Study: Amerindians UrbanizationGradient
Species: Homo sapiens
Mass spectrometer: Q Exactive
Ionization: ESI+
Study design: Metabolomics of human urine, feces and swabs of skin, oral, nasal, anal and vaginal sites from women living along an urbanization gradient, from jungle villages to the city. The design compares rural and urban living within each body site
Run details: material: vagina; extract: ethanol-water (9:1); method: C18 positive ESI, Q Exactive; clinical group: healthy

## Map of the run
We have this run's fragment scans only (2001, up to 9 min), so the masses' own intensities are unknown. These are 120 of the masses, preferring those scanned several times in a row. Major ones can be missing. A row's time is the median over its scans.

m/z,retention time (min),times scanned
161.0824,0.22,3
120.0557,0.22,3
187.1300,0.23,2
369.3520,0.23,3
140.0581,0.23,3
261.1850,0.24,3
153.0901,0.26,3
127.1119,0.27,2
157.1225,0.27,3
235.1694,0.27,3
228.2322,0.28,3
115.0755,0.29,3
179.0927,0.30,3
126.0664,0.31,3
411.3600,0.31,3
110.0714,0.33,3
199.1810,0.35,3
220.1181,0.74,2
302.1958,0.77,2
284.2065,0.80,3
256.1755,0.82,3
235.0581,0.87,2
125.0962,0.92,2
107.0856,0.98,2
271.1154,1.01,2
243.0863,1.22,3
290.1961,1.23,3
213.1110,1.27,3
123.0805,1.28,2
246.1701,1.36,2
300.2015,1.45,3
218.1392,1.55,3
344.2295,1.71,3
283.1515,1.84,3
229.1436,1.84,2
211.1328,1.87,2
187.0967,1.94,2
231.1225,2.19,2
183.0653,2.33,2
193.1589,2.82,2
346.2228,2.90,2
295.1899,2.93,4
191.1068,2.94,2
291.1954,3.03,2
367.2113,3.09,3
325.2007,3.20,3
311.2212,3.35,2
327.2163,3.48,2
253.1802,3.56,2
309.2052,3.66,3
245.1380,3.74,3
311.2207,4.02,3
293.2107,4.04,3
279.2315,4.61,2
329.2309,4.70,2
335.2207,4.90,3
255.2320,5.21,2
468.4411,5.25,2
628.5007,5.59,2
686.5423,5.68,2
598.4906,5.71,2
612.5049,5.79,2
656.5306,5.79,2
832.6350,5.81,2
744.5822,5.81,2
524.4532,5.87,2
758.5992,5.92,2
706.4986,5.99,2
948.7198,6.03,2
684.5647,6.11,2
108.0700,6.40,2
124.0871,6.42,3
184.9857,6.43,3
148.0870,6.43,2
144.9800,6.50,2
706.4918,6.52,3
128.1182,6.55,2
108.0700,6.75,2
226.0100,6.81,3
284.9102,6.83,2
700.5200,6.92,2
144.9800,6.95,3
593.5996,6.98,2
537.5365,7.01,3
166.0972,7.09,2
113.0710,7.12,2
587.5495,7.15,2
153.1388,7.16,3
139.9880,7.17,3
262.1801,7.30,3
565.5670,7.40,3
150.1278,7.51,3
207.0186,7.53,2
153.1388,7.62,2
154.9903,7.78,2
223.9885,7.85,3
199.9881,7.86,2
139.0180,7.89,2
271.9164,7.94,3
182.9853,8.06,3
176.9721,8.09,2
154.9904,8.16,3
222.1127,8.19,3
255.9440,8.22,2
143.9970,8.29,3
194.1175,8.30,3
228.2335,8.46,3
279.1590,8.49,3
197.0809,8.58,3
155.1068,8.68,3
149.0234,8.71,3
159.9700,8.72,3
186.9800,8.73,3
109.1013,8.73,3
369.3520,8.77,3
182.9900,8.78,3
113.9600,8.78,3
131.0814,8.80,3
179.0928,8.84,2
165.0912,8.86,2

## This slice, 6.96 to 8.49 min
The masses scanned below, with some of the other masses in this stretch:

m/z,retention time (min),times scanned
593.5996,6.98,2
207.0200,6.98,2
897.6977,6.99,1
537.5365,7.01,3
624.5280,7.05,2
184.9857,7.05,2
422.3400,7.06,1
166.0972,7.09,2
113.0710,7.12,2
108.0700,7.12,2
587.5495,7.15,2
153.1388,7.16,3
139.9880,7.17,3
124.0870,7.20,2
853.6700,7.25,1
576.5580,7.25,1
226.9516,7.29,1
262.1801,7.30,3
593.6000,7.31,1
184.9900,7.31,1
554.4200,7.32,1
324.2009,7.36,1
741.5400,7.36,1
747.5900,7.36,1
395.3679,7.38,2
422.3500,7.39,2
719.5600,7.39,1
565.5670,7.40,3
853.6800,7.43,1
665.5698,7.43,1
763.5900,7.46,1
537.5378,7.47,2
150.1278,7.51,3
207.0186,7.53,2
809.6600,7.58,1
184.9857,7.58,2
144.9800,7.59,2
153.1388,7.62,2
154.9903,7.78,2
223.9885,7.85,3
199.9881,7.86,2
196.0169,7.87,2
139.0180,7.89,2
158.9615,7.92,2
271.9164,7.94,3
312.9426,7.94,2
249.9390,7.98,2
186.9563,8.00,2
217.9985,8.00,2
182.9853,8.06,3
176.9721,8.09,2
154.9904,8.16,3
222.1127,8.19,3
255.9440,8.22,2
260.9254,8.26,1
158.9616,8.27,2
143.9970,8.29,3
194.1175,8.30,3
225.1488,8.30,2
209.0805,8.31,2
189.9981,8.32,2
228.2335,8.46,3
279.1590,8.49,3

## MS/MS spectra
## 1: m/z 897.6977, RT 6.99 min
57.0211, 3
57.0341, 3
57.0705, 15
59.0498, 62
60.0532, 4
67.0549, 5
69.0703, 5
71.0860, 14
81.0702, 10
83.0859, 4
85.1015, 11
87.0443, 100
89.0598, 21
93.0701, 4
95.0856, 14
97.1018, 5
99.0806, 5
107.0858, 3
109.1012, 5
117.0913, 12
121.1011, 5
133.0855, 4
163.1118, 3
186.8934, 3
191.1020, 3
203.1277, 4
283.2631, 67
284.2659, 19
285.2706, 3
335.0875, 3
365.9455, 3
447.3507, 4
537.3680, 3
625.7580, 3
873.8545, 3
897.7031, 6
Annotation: Tentative composition C57H94NaO6+.

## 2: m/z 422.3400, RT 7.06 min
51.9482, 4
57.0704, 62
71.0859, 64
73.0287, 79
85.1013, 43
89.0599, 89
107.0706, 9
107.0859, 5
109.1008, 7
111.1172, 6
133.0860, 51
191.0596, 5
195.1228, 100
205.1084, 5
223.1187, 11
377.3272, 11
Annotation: By mass alone: 89.0599 C4H9O2+, 85.1013 C6H13+, 73.0287 C3H5O2+, 71.0859 C5H11+, 57.0704 C4H9+. No formula scored well. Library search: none.

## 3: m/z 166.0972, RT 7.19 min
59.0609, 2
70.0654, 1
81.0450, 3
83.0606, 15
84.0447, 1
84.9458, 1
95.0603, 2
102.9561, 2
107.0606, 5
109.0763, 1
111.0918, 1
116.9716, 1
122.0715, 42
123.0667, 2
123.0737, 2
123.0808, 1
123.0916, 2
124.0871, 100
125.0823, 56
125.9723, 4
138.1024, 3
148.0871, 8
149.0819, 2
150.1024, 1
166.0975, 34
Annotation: Losses from the precursor: C2H2O to 124.0871. Likely formula C8H11N3O ([M+H]+, ion C8H12N3O+). Confidence 0.88.
Structure candidates for C8H11N3O [M+H]+, most likely first:
N-[(2-methylpyrimidin-4-yl)methyl]acetamide, CC(=O)NCc1ccnc(C)n1 5%
CC(=O)Cc1cnc(C)nc1N (in silico) 5%
Cc1ncc(CCC=O)c(N)n1 (in silico) 3%
not listed 87%

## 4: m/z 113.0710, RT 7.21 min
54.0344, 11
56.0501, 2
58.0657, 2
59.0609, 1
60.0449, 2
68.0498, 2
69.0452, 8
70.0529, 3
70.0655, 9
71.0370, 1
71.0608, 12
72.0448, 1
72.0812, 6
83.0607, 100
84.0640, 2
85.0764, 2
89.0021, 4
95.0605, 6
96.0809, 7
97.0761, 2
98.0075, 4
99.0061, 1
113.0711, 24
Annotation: Losses from the precursor: CH2O to 83.0607, C2H2O to 71.0608. Likely formula C5H8N2O ([M+H]+, ion C5H9N2O+). Confidence 0.77.

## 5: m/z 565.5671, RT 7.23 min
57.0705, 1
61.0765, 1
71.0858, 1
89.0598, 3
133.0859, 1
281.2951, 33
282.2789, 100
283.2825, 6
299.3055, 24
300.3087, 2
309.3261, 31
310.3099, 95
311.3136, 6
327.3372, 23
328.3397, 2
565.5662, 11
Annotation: Fragment formulas: 310.3099 C20H40NO+, 309.3261 C20H41N2+, 282.2789 C18H36NO+, 281.2951 C18H37N2+. [M+H]+ of C36H72N2O2; probably N-[2-(hexadecanoylamino)ethyl]octadecanamide, CCCCCCCCCCCCCCCCCC(=O)NCCNC(=O)CCCCCCCCCCCCCCC or a near isomer. Confidence 0.73. Class: Fatty Acyls.

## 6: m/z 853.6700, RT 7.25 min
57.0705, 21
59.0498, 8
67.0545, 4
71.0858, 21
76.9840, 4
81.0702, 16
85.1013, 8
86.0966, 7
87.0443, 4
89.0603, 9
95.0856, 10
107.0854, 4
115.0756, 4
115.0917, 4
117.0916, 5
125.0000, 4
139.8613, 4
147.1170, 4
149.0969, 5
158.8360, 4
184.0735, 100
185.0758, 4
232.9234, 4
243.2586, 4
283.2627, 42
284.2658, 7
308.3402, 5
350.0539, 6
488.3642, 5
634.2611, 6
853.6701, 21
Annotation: By mass alone: 95.0856 C7H11+, 89.0603 C4H9O2+, 81.0702 C6H9+, 71.0858 C5H11+, 57.0705 C4H9+. No formula scored well. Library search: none.

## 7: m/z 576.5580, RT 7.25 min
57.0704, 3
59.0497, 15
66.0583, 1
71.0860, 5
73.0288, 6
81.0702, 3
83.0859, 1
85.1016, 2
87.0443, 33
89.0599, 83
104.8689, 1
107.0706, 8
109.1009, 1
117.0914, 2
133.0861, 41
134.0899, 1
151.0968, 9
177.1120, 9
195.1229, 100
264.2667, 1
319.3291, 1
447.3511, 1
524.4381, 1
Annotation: Fragment formulas: 195.1229 C8H19O5+, 151.0968 C6H15O4+, 87.0443 C4H7O2+, 59.0497 C3H7O+. Tentative composition C34H74NO5+. Confidence 0.58.
Structure candidates for C34H70O5 [M+NH4]+, most likely first:
CCCCCCCCCCCCCCCCCCCCCCCCCCOCCOCCOCCOCCO (in silico) 19%
not listed 81%

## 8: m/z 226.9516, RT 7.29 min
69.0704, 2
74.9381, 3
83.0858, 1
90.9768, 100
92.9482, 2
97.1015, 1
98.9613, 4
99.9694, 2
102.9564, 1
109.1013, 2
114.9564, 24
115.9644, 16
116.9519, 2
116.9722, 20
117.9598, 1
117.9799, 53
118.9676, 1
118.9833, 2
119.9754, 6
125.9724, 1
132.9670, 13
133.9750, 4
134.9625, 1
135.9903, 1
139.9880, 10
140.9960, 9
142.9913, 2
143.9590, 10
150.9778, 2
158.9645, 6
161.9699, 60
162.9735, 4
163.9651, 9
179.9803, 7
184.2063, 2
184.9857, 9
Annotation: Reads as salt cluster ion. Confidence 0.80.

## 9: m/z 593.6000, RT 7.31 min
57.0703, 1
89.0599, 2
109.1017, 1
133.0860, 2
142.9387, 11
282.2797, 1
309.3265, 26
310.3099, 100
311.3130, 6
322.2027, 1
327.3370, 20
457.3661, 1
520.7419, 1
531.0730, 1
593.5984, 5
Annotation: [M+H]+ of C38H76N2O2; probably CCCCCCCCCCCCCCCCCC(=O)NCCNC(=O)CCCCCCCCCCCCCCCCC or a near isomer. Confidence 0.75.

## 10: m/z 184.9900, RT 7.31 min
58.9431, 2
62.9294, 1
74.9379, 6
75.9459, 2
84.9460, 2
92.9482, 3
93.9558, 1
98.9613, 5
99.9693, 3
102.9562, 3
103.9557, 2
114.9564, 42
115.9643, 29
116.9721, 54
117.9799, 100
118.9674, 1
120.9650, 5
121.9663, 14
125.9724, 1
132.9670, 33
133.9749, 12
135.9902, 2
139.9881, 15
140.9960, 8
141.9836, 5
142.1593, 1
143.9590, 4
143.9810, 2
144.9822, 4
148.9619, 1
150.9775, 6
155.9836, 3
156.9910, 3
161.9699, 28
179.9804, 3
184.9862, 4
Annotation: Reads as inorganic or metal-containing ion. Confidence 0.80.

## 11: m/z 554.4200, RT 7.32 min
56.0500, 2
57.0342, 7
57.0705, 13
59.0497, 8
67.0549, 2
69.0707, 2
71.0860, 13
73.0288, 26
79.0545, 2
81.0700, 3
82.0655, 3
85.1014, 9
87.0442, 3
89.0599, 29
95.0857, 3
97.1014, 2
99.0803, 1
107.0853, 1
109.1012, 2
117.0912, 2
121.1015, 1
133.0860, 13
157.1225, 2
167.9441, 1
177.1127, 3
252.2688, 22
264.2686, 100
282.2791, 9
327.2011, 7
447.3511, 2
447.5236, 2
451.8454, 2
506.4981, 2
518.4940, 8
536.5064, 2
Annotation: By mass alone: 133.0860 C6H13O3+, 89.0599 C4H9O2+, 73.0288 C3H5O2+, 71.0860 C5H11+, 57.0705 C4H9+. No formula scored well. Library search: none.

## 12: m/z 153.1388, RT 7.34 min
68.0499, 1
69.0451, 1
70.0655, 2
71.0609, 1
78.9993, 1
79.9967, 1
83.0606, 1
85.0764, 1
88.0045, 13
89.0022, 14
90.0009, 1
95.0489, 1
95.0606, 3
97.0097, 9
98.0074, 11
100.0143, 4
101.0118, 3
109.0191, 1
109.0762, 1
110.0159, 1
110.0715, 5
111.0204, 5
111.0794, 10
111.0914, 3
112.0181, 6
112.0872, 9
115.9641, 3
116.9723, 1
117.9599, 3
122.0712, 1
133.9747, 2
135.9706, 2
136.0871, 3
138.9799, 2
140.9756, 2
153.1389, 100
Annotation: Losses from the precursor: C3H6 to 111.0914. Ion formula C9H17N2+; adduct and structure open. This ion alone may not settle the call.

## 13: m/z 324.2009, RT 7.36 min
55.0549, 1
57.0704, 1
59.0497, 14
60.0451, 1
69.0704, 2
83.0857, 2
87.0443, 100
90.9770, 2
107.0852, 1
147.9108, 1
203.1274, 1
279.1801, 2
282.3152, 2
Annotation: Fragments: 87.0443 C4H7O2+, 59.0497 C3H7O+. Likely formula C14H26O7 ([M+NH4]+, ion C14H30NO7+). Confidence 0.74.

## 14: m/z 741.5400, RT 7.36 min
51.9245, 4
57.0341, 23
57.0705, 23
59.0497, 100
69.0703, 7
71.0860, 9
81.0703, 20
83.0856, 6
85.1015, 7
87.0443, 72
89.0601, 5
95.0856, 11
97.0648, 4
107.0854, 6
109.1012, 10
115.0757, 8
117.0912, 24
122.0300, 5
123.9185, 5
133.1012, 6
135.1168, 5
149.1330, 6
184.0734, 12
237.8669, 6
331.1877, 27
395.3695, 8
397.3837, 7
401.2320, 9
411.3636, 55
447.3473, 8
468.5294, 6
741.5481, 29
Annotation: Tentative composition C42H78O8P+. This ion alone may not settle the call. Confidence 0.58.

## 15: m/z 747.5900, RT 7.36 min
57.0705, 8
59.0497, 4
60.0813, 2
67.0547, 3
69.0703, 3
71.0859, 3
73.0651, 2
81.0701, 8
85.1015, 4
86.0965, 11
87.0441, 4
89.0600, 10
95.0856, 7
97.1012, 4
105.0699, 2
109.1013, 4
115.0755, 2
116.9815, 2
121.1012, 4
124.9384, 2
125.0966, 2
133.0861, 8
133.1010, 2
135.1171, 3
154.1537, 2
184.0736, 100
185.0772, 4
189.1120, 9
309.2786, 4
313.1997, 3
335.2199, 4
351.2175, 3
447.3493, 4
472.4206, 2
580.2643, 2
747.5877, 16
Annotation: By mass alone: 133.0861 C6H13O3+, 89.0600 C4H9O2+, 86.0965 C5H12N+, 81.0701 C6H9+, 57.0705 C4H9+. No formula scored well. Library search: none.

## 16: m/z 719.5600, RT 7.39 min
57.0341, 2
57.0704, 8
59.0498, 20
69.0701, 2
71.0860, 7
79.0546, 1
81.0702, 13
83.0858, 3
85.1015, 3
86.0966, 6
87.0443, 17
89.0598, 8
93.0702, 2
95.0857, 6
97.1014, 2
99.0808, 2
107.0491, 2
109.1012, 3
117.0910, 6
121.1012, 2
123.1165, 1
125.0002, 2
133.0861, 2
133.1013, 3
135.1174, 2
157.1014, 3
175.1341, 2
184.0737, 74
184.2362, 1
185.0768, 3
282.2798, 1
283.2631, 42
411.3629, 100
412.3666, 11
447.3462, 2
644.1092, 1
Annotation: By mass alone: 89.0598 C4H9O2+, 87.0443 C4H7O2+, 81.0702 C6H9+, 59.0498 C3H7O+, 57.0704 C4H9+. Ranked ion formulas (unconfirmed): C47H75O5+, score 0.33. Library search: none.

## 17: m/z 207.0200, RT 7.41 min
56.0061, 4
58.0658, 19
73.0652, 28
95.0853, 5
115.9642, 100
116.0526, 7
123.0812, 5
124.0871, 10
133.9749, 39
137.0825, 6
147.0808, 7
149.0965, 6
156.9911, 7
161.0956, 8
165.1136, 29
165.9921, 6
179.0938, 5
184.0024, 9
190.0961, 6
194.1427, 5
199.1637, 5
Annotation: Reads as inorganic or metal-containing ion. This scan alone may not settle the call. Confidence 0.78.

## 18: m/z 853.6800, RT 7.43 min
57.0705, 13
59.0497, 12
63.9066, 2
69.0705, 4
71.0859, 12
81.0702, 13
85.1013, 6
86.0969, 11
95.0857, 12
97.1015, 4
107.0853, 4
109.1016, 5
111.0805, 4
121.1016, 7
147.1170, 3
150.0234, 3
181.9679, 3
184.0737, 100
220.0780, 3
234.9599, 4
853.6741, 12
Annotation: By mass alone: 95.0857 C7H11+, 81.0702 C6H9+, 71.0859 C5H11+, 59.0497 C3H7O+, 57.0705 C4H9+. No formula scored well. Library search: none.

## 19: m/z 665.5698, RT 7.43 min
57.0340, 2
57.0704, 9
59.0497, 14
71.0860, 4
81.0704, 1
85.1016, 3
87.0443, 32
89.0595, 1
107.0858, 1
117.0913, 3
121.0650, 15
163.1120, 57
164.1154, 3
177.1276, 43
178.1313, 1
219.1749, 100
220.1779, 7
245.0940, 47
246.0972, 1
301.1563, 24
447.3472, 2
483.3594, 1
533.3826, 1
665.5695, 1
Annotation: By mass alone: 163.1120 C11H15O+, 121.0650 C8H9O+, 87.0443 C4H7O2+, 59.0497 C3H7O+, 57.0704 C4H9+. No formula scored well. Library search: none.

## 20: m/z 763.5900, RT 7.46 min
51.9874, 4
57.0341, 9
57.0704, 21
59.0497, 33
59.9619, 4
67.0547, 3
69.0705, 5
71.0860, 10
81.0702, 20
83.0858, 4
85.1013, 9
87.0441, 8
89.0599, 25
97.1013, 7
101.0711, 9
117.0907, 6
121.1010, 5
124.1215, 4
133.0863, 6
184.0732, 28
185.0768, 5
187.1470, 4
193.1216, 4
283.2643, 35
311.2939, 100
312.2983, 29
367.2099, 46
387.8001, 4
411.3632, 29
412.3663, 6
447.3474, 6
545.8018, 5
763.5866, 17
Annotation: By mass alone: 89.0599 C4H9O2+, 81.0702 C6H9+, 71.0860 C5H11+, 59.0497 C3H7O+, 57.0704 C4H9+. No formula scored well. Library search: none.

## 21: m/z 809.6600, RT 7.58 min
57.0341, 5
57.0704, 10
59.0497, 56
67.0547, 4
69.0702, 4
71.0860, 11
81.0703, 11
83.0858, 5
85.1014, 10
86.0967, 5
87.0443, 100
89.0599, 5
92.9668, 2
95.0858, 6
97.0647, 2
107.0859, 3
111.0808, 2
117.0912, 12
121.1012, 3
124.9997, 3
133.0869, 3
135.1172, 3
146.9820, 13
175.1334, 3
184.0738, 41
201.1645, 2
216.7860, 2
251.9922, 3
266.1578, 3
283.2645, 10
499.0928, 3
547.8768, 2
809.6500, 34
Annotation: By mass alone: 117.0912 C6H13O2+, 87.0443 C4H7O2+, 81.0703 C6H9+, 71.0860 C5H11+, 59.0497 C3H7O+. No formula scored well. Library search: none.

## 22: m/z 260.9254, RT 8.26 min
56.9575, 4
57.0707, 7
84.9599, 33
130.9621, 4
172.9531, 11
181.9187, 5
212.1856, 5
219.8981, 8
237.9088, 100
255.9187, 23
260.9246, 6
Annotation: Reads as inorganic or metal-containing ion. Confidence 0.80.

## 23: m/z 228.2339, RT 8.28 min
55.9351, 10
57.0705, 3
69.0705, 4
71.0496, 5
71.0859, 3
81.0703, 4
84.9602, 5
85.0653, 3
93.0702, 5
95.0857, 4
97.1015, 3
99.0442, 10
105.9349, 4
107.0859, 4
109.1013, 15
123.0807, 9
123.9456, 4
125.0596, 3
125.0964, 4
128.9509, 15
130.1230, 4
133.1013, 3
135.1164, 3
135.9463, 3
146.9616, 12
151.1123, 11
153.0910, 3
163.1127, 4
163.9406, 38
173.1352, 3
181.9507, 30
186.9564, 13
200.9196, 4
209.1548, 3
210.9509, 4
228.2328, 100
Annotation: By mass alone: 130.1230 C7H16NO+, 85.0653 C5H9O+, 71.0496 C4H7O+, 69.0705 C5H9+, 57.0705 C4H9+. No formula scored well. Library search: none.

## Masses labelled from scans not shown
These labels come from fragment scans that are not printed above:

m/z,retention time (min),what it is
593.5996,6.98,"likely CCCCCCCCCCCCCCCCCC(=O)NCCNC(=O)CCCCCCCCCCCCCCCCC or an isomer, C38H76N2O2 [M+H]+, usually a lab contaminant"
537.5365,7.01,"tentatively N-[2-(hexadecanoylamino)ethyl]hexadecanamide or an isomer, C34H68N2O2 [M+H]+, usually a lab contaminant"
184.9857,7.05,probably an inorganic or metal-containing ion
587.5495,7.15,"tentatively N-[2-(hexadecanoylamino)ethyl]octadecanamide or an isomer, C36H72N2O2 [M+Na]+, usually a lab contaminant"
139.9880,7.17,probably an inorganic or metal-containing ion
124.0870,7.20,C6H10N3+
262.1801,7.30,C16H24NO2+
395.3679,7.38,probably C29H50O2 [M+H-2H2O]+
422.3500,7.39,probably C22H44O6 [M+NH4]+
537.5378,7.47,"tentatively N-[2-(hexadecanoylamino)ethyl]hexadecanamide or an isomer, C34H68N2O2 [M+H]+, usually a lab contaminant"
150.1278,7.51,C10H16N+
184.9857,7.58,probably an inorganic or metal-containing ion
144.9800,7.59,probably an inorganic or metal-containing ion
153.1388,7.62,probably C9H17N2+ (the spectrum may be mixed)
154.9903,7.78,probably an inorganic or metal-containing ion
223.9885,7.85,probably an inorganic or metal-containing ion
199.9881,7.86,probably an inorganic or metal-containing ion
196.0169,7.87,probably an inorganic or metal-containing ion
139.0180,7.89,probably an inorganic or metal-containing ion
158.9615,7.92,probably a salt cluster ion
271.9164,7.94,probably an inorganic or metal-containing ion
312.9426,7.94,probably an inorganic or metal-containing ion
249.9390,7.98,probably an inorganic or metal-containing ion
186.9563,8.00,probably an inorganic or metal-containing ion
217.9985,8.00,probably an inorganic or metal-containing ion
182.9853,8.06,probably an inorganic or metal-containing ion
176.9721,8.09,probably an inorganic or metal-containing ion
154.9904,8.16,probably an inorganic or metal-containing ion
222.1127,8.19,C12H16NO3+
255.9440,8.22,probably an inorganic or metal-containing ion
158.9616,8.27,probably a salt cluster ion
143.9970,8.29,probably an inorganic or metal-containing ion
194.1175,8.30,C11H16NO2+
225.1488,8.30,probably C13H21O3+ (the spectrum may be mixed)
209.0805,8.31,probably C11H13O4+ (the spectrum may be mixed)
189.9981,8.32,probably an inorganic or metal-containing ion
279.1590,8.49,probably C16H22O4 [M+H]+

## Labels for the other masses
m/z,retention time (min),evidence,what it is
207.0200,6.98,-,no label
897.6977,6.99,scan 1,tentatively C57H94NaO6+
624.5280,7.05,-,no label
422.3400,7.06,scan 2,no label
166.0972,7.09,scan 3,probably C8H11N3O [M+H]+
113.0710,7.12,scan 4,probably C5H8N2O [M+H]+
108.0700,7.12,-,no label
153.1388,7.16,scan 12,probably C9H17N2+
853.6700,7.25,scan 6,no label
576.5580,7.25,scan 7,tentatively C34H74NO5+
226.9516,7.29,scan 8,probably a salt cluster ion
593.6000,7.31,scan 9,"likely CCCCCCCCCCCCCCCCCC(=O)NCCNC(=O)CCCCCCCCCCCCCCCCC or an isomer, C38H76N2O2 [M+H]+, usually a lab contaminant"
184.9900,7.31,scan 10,probably an inorganic or metal-containing ion
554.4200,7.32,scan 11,no label
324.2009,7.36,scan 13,probably C14H26O7 [M+NH4]+
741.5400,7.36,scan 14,tentatively C42H78O8P+
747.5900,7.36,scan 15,no label
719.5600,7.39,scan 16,no label
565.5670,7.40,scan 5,"likely N-[2-(hexadecanoylamino)ethyl]octadecanamide or an isomer, C36H72N2O2 [M+H]+, usually a lab contaminant"
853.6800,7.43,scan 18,no label
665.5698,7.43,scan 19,no label
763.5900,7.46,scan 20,no label
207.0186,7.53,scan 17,probably an inorganic or metal-containing ion
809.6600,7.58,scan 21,no label
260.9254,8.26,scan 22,probably an inorganic or metal-containing ion
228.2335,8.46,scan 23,no label